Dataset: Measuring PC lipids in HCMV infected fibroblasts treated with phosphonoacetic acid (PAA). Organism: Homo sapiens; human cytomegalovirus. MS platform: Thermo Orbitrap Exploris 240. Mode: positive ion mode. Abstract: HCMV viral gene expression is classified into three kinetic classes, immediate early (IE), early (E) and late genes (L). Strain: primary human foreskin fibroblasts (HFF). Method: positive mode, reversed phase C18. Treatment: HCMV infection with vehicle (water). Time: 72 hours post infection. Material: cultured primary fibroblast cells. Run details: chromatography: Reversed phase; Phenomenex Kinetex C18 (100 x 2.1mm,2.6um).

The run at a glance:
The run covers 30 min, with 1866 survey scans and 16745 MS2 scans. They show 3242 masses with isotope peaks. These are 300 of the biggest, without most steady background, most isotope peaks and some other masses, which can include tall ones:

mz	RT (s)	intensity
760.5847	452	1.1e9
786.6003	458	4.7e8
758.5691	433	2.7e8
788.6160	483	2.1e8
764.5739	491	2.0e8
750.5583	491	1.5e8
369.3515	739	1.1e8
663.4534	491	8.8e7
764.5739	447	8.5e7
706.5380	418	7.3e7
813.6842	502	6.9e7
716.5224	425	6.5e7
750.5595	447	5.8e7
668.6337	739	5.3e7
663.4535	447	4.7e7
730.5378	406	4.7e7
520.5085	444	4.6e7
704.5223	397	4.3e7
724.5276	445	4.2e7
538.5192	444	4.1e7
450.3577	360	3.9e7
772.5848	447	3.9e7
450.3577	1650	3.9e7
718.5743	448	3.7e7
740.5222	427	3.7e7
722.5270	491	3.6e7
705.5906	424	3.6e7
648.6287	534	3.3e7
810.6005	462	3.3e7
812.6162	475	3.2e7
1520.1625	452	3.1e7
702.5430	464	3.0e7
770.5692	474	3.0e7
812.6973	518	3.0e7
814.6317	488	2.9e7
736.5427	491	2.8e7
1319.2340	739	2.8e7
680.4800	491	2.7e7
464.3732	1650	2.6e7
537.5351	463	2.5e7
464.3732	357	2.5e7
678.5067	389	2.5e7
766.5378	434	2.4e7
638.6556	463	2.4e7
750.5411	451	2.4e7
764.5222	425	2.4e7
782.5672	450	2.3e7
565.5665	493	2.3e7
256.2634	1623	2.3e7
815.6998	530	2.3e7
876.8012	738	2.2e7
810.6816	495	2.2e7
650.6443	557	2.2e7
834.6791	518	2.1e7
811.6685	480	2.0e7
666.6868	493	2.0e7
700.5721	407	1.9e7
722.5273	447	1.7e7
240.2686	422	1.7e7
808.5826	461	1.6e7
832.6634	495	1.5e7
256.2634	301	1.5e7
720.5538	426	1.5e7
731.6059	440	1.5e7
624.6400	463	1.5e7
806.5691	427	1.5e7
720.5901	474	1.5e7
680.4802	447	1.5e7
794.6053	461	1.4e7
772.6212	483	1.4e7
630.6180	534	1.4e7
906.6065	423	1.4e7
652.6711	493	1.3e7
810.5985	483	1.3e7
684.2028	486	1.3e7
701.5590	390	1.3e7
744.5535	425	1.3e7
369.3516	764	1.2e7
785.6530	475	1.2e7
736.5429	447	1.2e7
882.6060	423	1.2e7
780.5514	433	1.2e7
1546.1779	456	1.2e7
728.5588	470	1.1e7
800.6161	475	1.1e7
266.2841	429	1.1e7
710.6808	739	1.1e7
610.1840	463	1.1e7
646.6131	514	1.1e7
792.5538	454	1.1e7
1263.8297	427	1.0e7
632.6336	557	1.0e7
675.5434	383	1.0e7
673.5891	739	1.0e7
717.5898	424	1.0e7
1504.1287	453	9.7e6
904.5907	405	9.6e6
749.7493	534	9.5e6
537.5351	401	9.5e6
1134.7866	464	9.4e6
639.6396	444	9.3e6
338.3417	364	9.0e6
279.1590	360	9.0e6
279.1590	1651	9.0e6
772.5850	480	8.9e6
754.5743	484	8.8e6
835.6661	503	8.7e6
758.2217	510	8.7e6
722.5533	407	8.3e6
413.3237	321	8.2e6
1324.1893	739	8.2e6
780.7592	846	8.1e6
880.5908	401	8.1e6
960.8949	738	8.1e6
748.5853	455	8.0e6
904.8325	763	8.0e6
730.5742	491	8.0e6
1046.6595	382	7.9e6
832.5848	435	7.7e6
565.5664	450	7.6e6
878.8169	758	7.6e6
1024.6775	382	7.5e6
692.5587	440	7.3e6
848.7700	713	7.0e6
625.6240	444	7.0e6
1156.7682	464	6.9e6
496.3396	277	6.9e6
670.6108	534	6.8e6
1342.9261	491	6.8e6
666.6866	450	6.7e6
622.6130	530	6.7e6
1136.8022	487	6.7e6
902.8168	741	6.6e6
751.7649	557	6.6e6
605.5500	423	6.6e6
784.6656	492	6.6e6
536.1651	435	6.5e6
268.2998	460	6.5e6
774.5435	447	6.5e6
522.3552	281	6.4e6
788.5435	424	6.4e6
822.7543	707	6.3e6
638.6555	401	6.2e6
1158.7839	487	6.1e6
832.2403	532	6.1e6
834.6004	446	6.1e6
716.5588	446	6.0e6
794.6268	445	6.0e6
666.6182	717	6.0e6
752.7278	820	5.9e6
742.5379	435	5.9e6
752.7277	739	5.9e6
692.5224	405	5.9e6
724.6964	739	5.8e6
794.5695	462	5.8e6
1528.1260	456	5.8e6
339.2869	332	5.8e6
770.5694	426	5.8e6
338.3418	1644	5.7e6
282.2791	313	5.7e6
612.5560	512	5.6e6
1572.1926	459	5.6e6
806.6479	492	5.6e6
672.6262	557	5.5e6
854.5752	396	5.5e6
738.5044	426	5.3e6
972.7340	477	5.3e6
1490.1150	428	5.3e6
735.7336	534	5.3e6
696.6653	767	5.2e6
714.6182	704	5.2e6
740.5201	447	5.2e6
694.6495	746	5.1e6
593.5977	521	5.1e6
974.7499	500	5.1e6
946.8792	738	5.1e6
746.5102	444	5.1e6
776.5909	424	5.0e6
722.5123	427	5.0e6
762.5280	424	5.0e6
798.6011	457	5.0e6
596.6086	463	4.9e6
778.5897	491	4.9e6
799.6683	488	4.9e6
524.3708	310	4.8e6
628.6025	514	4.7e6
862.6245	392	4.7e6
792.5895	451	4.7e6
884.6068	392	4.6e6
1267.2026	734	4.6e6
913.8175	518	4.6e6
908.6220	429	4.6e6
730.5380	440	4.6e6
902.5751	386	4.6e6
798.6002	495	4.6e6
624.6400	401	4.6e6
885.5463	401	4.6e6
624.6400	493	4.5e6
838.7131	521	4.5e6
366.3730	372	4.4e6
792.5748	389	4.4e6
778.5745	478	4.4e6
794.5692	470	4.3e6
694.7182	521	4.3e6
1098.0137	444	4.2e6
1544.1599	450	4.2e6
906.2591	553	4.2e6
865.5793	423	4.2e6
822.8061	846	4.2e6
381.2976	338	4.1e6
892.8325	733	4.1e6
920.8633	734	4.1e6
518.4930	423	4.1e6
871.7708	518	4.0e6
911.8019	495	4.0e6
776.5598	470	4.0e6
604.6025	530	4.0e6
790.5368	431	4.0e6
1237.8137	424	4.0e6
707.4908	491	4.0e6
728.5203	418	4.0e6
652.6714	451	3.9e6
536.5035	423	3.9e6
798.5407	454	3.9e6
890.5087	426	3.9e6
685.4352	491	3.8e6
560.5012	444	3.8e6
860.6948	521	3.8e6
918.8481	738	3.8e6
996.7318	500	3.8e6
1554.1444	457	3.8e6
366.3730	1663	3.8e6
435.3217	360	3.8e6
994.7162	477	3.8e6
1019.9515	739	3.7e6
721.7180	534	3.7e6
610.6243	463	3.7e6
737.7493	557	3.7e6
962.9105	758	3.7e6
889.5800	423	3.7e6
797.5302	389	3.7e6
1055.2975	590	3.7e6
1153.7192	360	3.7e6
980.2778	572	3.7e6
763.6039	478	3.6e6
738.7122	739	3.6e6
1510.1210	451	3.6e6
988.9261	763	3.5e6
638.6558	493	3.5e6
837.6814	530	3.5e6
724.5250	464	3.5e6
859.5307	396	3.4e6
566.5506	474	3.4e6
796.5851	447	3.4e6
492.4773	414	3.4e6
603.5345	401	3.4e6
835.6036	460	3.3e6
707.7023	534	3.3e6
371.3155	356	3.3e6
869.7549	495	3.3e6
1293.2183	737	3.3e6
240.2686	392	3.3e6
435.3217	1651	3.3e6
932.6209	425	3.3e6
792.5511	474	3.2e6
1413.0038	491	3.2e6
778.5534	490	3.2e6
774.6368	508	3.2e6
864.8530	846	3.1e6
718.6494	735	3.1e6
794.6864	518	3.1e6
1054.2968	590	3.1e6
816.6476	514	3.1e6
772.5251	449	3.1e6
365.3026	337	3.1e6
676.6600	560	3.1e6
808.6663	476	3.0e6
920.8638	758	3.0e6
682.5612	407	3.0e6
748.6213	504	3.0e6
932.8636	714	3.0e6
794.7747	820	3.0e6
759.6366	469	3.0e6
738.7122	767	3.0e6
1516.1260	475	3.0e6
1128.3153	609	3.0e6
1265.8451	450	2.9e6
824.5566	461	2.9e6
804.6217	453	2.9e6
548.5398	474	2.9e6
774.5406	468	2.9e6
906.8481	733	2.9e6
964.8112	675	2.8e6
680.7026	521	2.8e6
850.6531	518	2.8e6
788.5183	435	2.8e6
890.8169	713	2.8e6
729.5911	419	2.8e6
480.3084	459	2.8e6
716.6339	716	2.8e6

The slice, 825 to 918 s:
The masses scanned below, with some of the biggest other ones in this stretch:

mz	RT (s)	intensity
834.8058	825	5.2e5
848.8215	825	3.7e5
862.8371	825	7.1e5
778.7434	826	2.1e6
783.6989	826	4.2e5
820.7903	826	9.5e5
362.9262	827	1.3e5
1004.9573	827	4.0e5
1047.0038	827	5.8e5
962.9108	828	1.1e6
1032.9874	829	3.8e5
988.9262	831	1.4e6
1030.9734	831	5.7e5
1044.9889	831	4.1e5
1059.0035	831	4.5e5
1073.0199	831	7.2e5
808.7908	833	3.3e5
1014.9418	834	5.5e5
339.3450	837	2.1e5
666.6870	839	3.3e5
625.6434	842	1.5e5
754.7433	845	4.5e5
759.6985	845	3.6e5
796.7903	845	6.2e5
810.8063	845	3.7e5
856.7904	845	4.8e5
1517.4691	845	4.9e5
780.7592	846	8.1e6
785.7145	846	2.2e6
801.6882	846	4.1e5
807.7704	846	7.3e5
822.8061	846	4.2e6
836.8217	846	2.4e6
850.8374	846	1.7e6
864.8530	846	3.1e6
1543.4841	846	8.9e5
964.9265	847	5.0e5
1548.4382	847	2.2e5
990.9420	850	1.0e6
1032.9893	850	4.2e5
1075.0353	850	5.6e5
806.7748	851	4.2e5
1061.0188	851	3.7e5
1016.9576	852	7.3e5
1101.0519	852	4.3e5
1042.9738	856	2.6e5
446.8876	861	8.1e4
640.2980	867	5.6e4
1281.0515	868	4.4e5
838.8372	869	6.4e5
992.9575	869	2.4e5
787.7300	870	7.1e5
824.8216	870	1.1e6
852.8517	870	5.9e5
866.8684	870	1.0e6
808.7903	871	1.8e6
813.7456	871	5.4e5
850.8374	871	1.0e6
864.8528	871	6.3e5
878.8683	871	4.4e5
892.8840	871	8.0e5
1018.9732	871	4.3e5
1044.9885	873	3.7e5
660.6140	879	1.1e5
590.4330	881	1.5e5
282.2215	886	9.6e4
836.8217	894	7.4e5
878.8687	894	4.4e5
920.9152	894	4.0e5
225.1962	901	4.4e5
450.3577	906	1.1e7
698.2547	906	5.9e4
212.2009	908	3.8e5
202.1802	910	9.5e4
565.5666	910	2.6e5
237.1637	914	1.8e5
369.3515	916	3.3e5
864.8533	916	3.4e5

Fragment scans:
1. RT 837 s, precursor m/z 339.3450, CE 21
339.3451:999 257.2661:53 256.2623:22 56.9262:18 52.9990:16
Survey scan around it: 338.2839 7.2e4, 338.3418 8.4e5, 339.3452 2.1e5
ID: The ion is C22H44NO+. What was isolated is the M+1 isotope of that ion.

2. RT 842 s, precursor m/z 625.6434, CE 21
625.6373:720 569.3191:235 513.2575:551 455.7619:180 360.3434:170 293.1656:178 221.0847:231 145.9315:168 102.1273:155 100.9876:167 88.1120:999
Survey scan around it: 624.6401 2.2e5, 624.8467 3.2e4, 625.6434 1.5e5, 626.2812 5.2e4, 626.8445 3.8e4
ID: Formula: undetermined. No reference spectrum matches.

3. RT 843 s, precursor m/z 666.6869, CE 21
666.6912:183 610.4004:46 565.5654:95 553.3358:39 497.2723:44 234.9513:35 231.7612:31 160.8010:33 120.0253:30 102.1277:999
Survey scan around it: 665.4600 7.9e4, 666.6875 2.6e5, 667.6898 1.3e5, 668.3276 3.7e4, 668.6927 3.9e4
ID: Tentative formulas, best first: C42H88N3O2+ 0.27. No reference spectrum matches.

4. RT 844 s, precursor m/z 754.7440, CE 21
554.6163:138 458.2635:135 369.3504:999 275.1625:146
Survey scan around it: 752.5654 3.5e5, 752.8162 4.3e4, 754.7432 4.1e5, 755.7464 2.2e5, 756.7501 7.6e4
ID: Tentatively CCCCCCCCCCCCCCCCCCCCCCCC(=O)OC1CCC2(C)C(=CCC3C2CCC2(C)C(C(C)CCCC(C)C)CCC32)C1 or a related isomer (C51H92O2, [M+NH4]+). Class: Steroids and steroid derivatives.
Peak assignments: m/z 369.3504 C27H45+

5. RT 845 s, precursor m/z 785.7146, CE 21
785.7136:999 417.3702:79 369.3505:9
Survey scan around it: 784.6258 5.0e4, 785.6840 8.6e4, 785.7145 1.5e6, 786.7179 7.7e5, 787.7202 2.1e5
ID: Likely the lipid CE 26:1 (C53H94O2, [M+Na]+).
Peak assignments: m/z 369.3505 C27H45+; m/z 417.3702 C26H50NaO2+; m/z 785.7136 precursor

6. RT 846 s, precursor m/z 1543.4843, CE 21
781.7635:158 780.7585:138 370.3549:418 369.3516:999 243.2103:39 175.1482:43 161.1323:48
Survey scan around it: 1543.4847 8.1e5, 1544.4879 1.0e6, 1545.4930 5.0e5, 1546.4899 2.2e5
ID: Likely the lipid CE 26:1 (C53H94O2, [2M+NH4]+). This ion alone may not settle the call.
Peak assignments: m/z 161.1323 C12H17+; m/z 175.1482 C13H19+; m/z 369.3516 C27H45+

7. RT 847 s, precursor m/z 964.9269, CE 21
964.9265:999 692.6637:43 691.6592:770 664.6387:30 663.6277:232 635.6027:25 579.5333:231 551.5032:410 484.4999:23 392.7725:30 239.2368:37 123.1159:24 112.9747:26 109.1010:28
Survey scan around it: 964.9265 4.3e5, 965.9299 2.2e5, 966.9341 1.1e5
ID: [M+NH4]+ of TG 58:0, C61H118O6 (rule-based lipid annotation). Only the total of carbons and double bonds is known.
Peak assignments: m/z 239.2368 C16H31O+; m/z 551.5032 C35H67O4+; m/z 579.5333 C37H71O4+; m/z 663.6277 C43H83O4+; m/z 691.6592 C45H87O4+; m/z 964.9265 precursor

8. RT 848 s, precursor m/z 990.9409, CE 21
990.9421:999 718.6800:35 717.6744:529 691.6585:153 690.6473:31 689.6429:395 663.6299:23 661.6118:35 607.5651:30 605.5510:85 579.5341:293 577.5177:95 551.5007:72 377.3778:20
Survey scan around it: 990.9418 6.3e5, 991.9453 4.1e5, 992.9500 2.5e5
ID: [M+NH4]+ of TG 60:1, C63H120O6 (rule-based lipid annotation).
Peak assignments: m/z 577.5177 C37H69O4+; m/z 579.5341 C37H71O4+; m/z 605.5510 C39H73O4+; m/z 607.5651 C39H75O4+; m/z 661.6118 C43H81O4+; m/z 663.6299 C43H83O4+; m/z 689.6429 C45H85O4+; m/z 691.6585 C45H87O4+; m/z 717.6744 C47H89O4+; m/z 990.9421 precursor

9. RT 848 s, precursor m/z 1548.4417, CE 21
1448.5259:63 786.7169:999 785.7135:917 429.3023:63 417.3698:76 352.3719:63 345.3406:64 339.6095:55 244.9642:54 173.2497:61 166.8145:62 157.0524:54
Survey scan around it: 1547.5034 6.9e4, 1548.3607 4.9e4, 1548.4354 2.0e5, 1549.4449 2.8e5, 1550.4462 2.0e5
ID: Elutes with scan 5, and the two masses fit one molecule, C53H94O2, as [M+Na]+ there and [2M+Na]+ here. So this ion is probably C106H188NaO4+.

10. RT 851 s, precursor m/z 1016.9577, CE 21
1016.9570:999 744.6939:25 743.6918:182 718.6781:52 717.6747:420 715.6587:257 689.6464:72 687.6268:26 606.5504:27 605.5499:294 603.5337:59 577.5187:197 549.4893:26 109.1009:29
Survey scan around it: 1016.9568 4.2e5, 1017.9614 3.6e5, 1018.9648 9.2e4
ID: triacylglycerol; TG 62:2; C65H122O6; [M+NH4]+.
Peak assignments: m/z 109.1009 C8H13+; m/z 577.5187 C37H69O4+; m/z 603.5337 C39H71O4+; m/z 605.5499 C39H73O4+; m/z 687.6268 C45H83O4+; m/z 715.6587 C47H87O4+; m/z 717.6747 C47H89O4+; m/z 743.6918 C49H91O4+; m/z 1016.9570 precursor

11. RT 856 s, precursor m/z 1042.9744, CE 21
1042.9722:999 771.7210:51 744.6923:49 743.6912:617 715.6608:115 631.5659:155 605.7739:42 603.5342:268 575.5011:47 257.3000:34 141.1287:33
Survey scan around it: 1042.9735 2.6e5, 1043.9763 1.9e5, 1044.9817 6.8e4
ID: C67H128NO6+; most likely C67H124O6 as [M+NH4]+. No structure assigned. Class: Glycerolipids.
Peak assignments: m/z 603.5342 C39H71O4+; m/z 631.5659 C41H75O4+; m/z 715.6608 C47H87O4+; m/z 743.6912 C49H91O4+; m/z 771.7210 C51H95O4+; m/z 1042.9722 precursor

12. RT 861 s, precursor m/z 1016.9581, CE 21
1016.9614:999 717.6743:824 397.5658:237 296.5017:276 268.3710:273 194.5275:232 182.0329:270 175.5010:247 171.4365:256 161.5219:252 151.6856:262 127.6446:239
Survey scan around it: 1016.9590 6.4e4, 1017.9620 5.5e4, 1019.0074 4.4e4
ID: Tentative composition C65H126NO6+. This scan alone may not settle the call. Some main peaks are unassigned, so the spectrum may be mixed.

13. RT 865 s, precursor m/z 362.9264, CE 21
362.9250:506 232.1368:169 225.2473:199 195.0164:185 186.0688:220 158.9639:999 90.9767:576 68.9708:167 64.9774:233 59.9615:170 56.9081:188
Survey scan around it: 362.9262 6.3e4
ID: Likely salt cluster ion.

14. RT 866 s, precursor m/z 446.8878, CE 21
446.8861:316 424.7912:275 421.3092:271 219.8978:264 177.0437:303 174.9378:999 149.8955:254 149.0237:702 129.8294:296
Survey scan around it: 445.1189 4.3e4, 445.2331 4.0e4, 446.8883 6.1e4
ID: Likely inorganic or metal-containing ion.

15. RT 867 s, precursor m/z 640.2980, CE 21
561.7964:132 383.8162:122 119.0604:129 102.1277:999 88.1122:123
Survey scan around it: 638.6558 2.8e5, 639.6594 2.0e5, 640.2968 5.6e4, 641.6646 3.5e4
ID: Formula: undetermined. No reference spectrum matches. The spectrum may be mixed.

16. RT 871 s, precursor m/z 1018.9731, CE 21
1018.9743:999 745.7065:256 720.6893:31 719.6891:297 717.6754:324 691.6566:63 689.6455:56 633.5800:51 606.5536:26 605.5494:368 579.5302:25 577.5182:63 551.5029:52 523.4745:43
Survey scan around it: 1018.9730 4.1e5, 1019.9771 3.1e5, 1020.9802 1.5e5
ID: Lipid: TG 62:1 (C65H124O6, [M+NH4]+). Only the total of carbons and double bonds is known.
Peak assignments: m/z 577.5182 C37H69O4+; m/z 605.5494 C39H73O4+; m/z 633.5800 C41H77O4+; m/z 689.6455 C45H85O4+; m/z 717.6754 C47H89O4+; m/z 719.6891 C47H91O4+; m/z 745.7065 C49H93O4+; m/z 1018.9743 precursor

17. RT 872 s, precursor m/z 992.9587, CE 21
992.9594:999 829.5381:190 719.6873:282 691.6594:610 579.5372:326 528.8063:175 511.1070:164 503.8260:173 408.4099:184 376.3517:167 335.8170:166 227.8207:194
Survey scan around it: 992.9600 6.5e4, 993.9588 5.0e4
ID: Lipid: TG 60:0 (C63H122O6, [M+NH4]+).
Peak assignments: m/z 691.6594 C45H87O4+; m/z 992.9594 precursor

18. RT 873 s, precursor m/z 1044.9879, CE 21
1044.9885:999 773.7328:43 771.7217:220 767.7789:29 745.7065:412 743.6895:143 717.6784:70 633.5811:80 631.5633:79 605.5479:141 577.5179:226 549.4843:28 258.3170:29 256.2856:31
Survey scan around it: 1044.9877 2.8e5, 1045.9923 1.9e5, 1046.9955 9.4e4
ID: Tentative composition C67H130NO6+.
Peak assignments: m/z 577.5179 C37H69O4+; m/z 633.5811 C41H77O4+; m/z 743.6895 C49H91O4+; m/z 745.7065 C49H93O4+; m/z 771.7217 C51H95O4+; m/z 1044.9885 precursor

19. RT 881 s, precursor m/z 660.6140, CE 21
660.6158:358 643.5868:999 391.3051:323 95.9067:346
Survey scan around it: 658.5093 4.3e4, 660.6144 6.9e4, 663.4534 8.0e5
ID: Tentative composition C39H82NO6+.
Peak assignments: m/z 391.3051 C21H43O6+; m/z 643.5868 C39H79O6+ loss of NH3; m/z 660.6158 precursor

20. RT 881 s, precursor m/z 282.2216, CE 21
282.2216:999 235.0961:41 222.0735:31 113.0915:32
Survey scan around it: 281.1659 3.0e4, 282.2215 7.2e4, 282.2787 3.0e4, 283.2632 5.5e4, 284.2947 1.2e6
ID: Tentative composition C20H28N+.

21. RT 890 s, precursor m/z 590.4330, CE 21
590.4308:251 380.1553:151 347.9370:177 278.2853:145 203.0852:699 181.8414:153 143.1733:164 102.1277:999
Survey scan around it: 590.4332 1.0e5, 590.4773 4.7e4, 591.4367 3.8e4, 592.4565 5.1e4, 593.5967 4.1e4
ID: Tentative formulas, best first: C35H61NO4P+ 0.31. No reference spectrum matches.

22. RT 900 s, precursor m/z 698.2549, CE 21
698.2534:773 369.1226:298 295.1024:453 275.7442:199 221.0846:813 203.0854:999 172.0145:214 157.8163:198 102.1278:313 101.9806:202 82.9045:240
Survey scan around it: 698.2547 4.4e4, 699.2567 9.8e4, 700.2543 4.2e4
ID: Formula: undetermined. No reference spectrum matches.

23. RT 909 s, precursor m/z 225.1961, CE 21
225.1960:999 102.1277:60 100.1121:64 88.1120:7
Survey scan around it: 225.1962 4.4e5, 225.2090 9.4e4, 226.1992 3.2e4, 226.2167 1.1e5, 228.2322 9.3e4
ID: Dicyclohexylurea, O=C(NC1CCCCC1)NC1CCCCC1; C13H24N2O, [M+H]+. No standard was run. Class: Organic carbonic acids and derivatives.
Ranked candidates for C13H24N2O [M+H]+: 92% Dicyclohexylurea, O=C(NC1CCCCC1)NC1CCCCC1; 8% none of these
Peak assignments: m/z 88.1120 C5H14N+; m/z 100.1121 C6H14N+ (piece *NC1CCCCC1); m/z 102.1277 C6H16N+; m/z 225.1960 precursor

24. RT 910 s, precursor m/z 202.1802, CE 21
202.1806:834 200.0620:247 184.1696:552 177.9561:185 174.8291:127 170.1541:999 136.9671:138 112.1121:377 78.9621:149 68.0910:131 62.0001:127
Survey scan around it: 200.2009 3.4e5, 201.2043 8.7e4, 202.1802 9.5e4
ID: Tentative composition C11H24NO2+. The call may need more than this one scan.
Ranked candidates for C11H23NO2 [M+H]+: 16% 11-aminoundecanoicacid, NCCCCCCCCCCC(=O)O; 84% none of these
Peak assignments: m/z 112.1121 C7H14N+ loss of C4H10O2; m/z 170.1541 C10H20NO+ loss of CH4O; m/z 184.1696 C11H22NO+ loss of H2O; m/z 202.1806 precursor

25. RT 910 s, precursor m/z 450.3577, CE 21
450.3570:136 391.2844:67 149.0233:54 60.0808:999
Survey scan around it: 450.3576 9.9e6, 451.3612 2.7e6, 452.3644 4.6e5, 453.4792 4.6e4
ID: The ion is C27H48NO4+.
Peak assignments: m/z 60.0808 C3H10N+; m/z 149.0233 C8H5O3+; m/z 391.2844 C24H39O4+ loss of C3H9N; m/z 450.3570 precursor

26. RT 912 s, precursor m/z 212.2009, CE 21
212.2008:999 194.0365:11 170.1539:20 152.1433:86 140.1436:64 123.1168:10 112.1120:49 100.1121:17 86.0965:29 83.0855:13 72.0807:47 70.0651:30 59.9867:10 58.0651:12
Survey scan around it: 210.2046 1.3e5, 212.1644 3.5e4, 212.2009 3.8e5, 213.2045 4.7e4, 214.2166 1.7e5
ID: The ion is C13H26NO+.
Peak assignments: m/z 58.0651 C3H8N+; m/z 70.0651 C4H8N+; m/z 72.0807 C4H10N+; m/z 83.0855 C6H11+; m/z 86.0965 C5H12N+; m/z 100.1121 C6H14N+; m/z 112.1120 C7H14N+; m/z 123.1168 C9H15+ loss of C4H11NO; m/z 140.1436 C9H18N+ loss of C4H8O; m/z 152.1433 C10H18N+ loss of C3H8O; m/z 170.1539 C10H20NO+ loss of C3H6; m/z 212.2008 precursor

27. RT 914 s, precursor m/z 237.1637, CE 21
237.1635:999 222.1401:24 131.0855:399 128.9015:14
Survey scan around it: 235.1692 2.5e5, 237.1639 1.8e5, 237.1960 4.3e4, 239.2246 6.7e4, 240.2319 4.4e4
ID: The ion is C18H21+.
Peak assignments: m/z 131.0855 C10H11+; m/z 237.1635 precursor

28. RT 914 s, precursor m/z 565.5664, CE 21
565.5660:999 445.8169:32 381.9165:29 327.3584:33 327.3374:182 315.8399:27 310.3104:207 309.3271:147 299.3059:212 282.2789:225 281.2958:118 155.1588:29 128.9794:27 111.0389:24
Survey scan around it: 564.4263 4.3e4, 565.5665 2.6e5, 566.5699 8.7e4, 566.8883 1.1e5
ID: The ion is C36H73N2O2+.
Peak assignments: m/z 281.2958 C18H37N2+; m/z 282.2789 C18H36NO+; m/z 299.3059 C18H39N2O+; m/z 309.3271 C20H41N2+; m/z 310.3104 C20H40NO+; m/z 327.3374 C20H43N2O+; m/z 565.5660 precursor

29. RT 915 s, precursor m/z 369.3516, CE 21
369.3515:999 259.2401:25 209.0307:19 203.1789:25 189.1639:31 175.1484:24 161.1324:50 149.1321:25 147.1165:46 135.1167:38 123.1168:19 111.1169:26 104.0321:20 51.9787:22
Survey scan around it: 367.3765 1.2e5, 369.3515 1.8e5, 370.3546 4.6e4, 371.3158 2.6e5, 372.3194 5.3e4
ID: The ion is C27H45+.
Peak assignments: m/z 111.1169 C8H15+; m/z 123.1168 C9H15+; m/z 135.1167 C10H15+; m/z 147.1165 C11H15+; m/z 149.1321 C11H17+; m/z 161.1324 C12H17+; m/z 175.1484 C13H19+; m/z 189.1639 C14H21+; m/z 203.1789 C15H23+; m/z 369.3515 precursor

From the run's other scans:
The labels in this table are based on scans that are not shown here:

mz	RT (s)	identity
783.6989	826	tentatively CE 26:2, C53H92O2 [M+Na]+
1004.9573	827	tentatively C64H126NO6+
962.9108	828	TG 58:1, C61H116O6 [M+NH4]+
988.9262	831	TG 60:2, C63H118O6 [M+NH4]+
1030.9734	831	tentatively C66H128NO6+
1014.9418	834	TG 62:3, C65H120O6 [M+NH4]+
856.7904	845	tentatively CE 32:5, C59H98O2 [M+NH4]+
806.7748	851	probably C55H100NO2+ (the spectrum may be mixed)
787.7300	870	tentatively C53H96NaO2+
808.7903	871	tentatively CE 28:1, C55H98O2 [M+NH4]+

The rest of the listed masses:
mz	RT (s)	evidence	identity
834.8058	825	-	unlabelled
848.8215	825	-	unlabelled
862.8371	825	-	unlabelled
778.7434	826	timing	probably [M+NH4]+ of the molecule that gives 783.6989 (tentatively CE 26:2)
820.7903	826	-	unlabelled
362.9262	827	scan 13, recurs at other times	probably a salt cluster ion (perhaps background, or a peak's tail)
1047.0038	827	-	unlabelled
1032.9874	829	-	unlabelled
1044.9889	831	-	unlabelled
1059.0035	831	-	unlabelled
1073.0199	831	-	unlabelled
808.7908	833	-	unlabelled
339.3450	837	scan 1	perhaps an isotope peak of C22H44NO+
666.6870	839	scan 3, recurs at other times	unlabelled (perhaps background, or a peak's tail)
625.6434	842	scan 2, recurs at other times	unlabelled (perhaps background, or a peak's tail)
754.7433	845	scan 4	tentatively CCCCCCCCCCCCCCCCCCCCCCCC(=O)OC1CCC2(C)C(=CCC3C2CCC2(C)C(C(C)CCCC(C)C)CCC32)C1 or an isomer, C51H92O2 [M+NH4]+
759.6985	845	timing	probably [M+Na]+ of the molecule that gives 754.7433 (C51H92O2)
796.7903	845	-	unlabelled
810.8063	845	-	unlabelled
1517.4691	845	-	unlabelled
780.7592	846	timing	probably [M+NH4]+ of the molecule that gives 785.7145 (likely CE 26:1)
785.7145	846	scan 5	likely CE 26:1, C53H94O2 [M+Na]+
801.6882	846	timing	probably [M+K]+ of the molecule that gives 785.7145 (likely CE 26:1)
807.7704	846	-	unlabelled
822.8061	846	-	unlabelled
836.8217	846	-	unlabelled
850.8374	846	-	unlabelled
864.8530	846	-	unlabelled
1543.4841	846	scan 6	likely CE 26:1, C53H94O2 [2M+NH4]+
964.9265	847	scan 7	TG 58:0, C61H118O6 [M+NH4]+
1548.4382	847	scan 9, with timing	probably [2M+Na]+ of the molecule that gives 785.7145 (likely CE 26:1)
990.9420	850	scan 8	TG 60:1, C63H120O6 [M+NH4]+
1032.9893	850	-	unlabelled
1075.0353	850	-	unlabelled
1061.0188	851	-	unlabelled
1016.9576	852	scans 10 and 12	TG 62:2, C65H122O6 [M+NH4]+
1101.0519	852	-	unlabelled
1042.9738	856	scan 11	probably C67H124O6 [M+NH4]+
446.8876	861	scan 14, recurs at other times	probably an inorganic or metal-containing ion (perhaps background, or a peak's tail)
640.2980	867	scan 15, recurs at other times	unlabelled (perhaps background, or a peak's tail)
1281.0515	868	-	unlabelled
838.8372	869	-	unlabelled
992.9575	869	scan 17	TG 60:0, C63H122O6 [M+NH4]+
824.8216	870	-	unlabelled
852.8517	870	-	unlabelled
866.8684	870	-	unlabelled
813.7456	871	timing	probably [M+Na]+ of the molecule that gives 808.7903 (tentatively CE 28:1)
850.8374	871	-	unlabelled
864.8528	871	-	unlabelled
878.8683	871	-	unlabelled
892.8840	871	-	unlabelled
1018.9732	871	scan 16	TG 62:1, C65H124O6 [M+NH4]+
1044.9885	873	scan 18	tentatively C67H130NO6+
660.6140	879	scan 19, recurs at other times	tentatively C39H82NO6+ (perhaps background, or a peak's tail)
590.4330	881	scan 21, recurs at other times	unlabelled (perhaps background, or a peak's tail)
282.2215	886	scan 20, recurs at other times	tentatively C20H28N+ (perhaps background, or a peak's tail)
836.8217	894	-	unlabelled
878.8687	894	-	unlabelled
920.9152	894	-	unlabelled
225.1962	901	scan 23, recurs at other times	Dicyclohexylurea, C13H24N2O [M+H]+, usually a lab contaminant (perhaps background, or a peak's tail)
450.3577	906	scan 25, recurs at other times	C27H48NO4+ (perhaps background, or a peak's tail)
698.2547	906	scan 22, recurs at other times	unlabelled (perhaps background, or a peak's tail)
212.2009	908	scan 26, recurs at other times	C13H26NO+ (perhaps background, or a peak's tail)
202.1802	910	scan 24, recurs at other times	tentatively C11H24NO2+ (perhaps background, or a peak's tail)
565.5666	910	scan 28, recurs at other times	C36H73N2O2+ (perhaps background, or a peak's tail)
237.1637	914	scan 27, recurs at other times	C18H21+ (perhaps background, or a peak's tail)
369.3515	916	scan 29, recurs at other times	C27H45+ (perhaps background, or a peak's tail)
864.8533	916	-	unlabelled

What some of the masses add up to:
- At 826 s, 2 masses probably come from one molecule, tentatively CE 26:2 (C53H92O2): 783.6989 [M+Na]+ and 778.7434 [M+NH4]+.
- At 845 s, 2 masses probably come from one molecule, tentatively CCCCCCCCCCCCCCCCCCCCCCCC(=O)OC1CCC2(C)C(=CCC3C2CCC2(C)C(C(C)CCCC(C)C)CCC32)C1 or an isomer (C51H92O2): 754.7433 [M+NH4]+ and 759.6985 [M+Na]+.
- At 846 s, 4 masses probably come from one molecule, likely CE 26:1 (C53H94O2): 785.7145 [M+Na]+, 780.7592 [M+NH4]+, 801.6882 [M+K]+ and 1548.4382 [2M+Na]+.
- At 871 s, 2 masses probably come from one molecule, tentatively CE 28:1 (C55H98O2): 808.7903 [M+NH4]+ and 813.7456 [M+Na]+.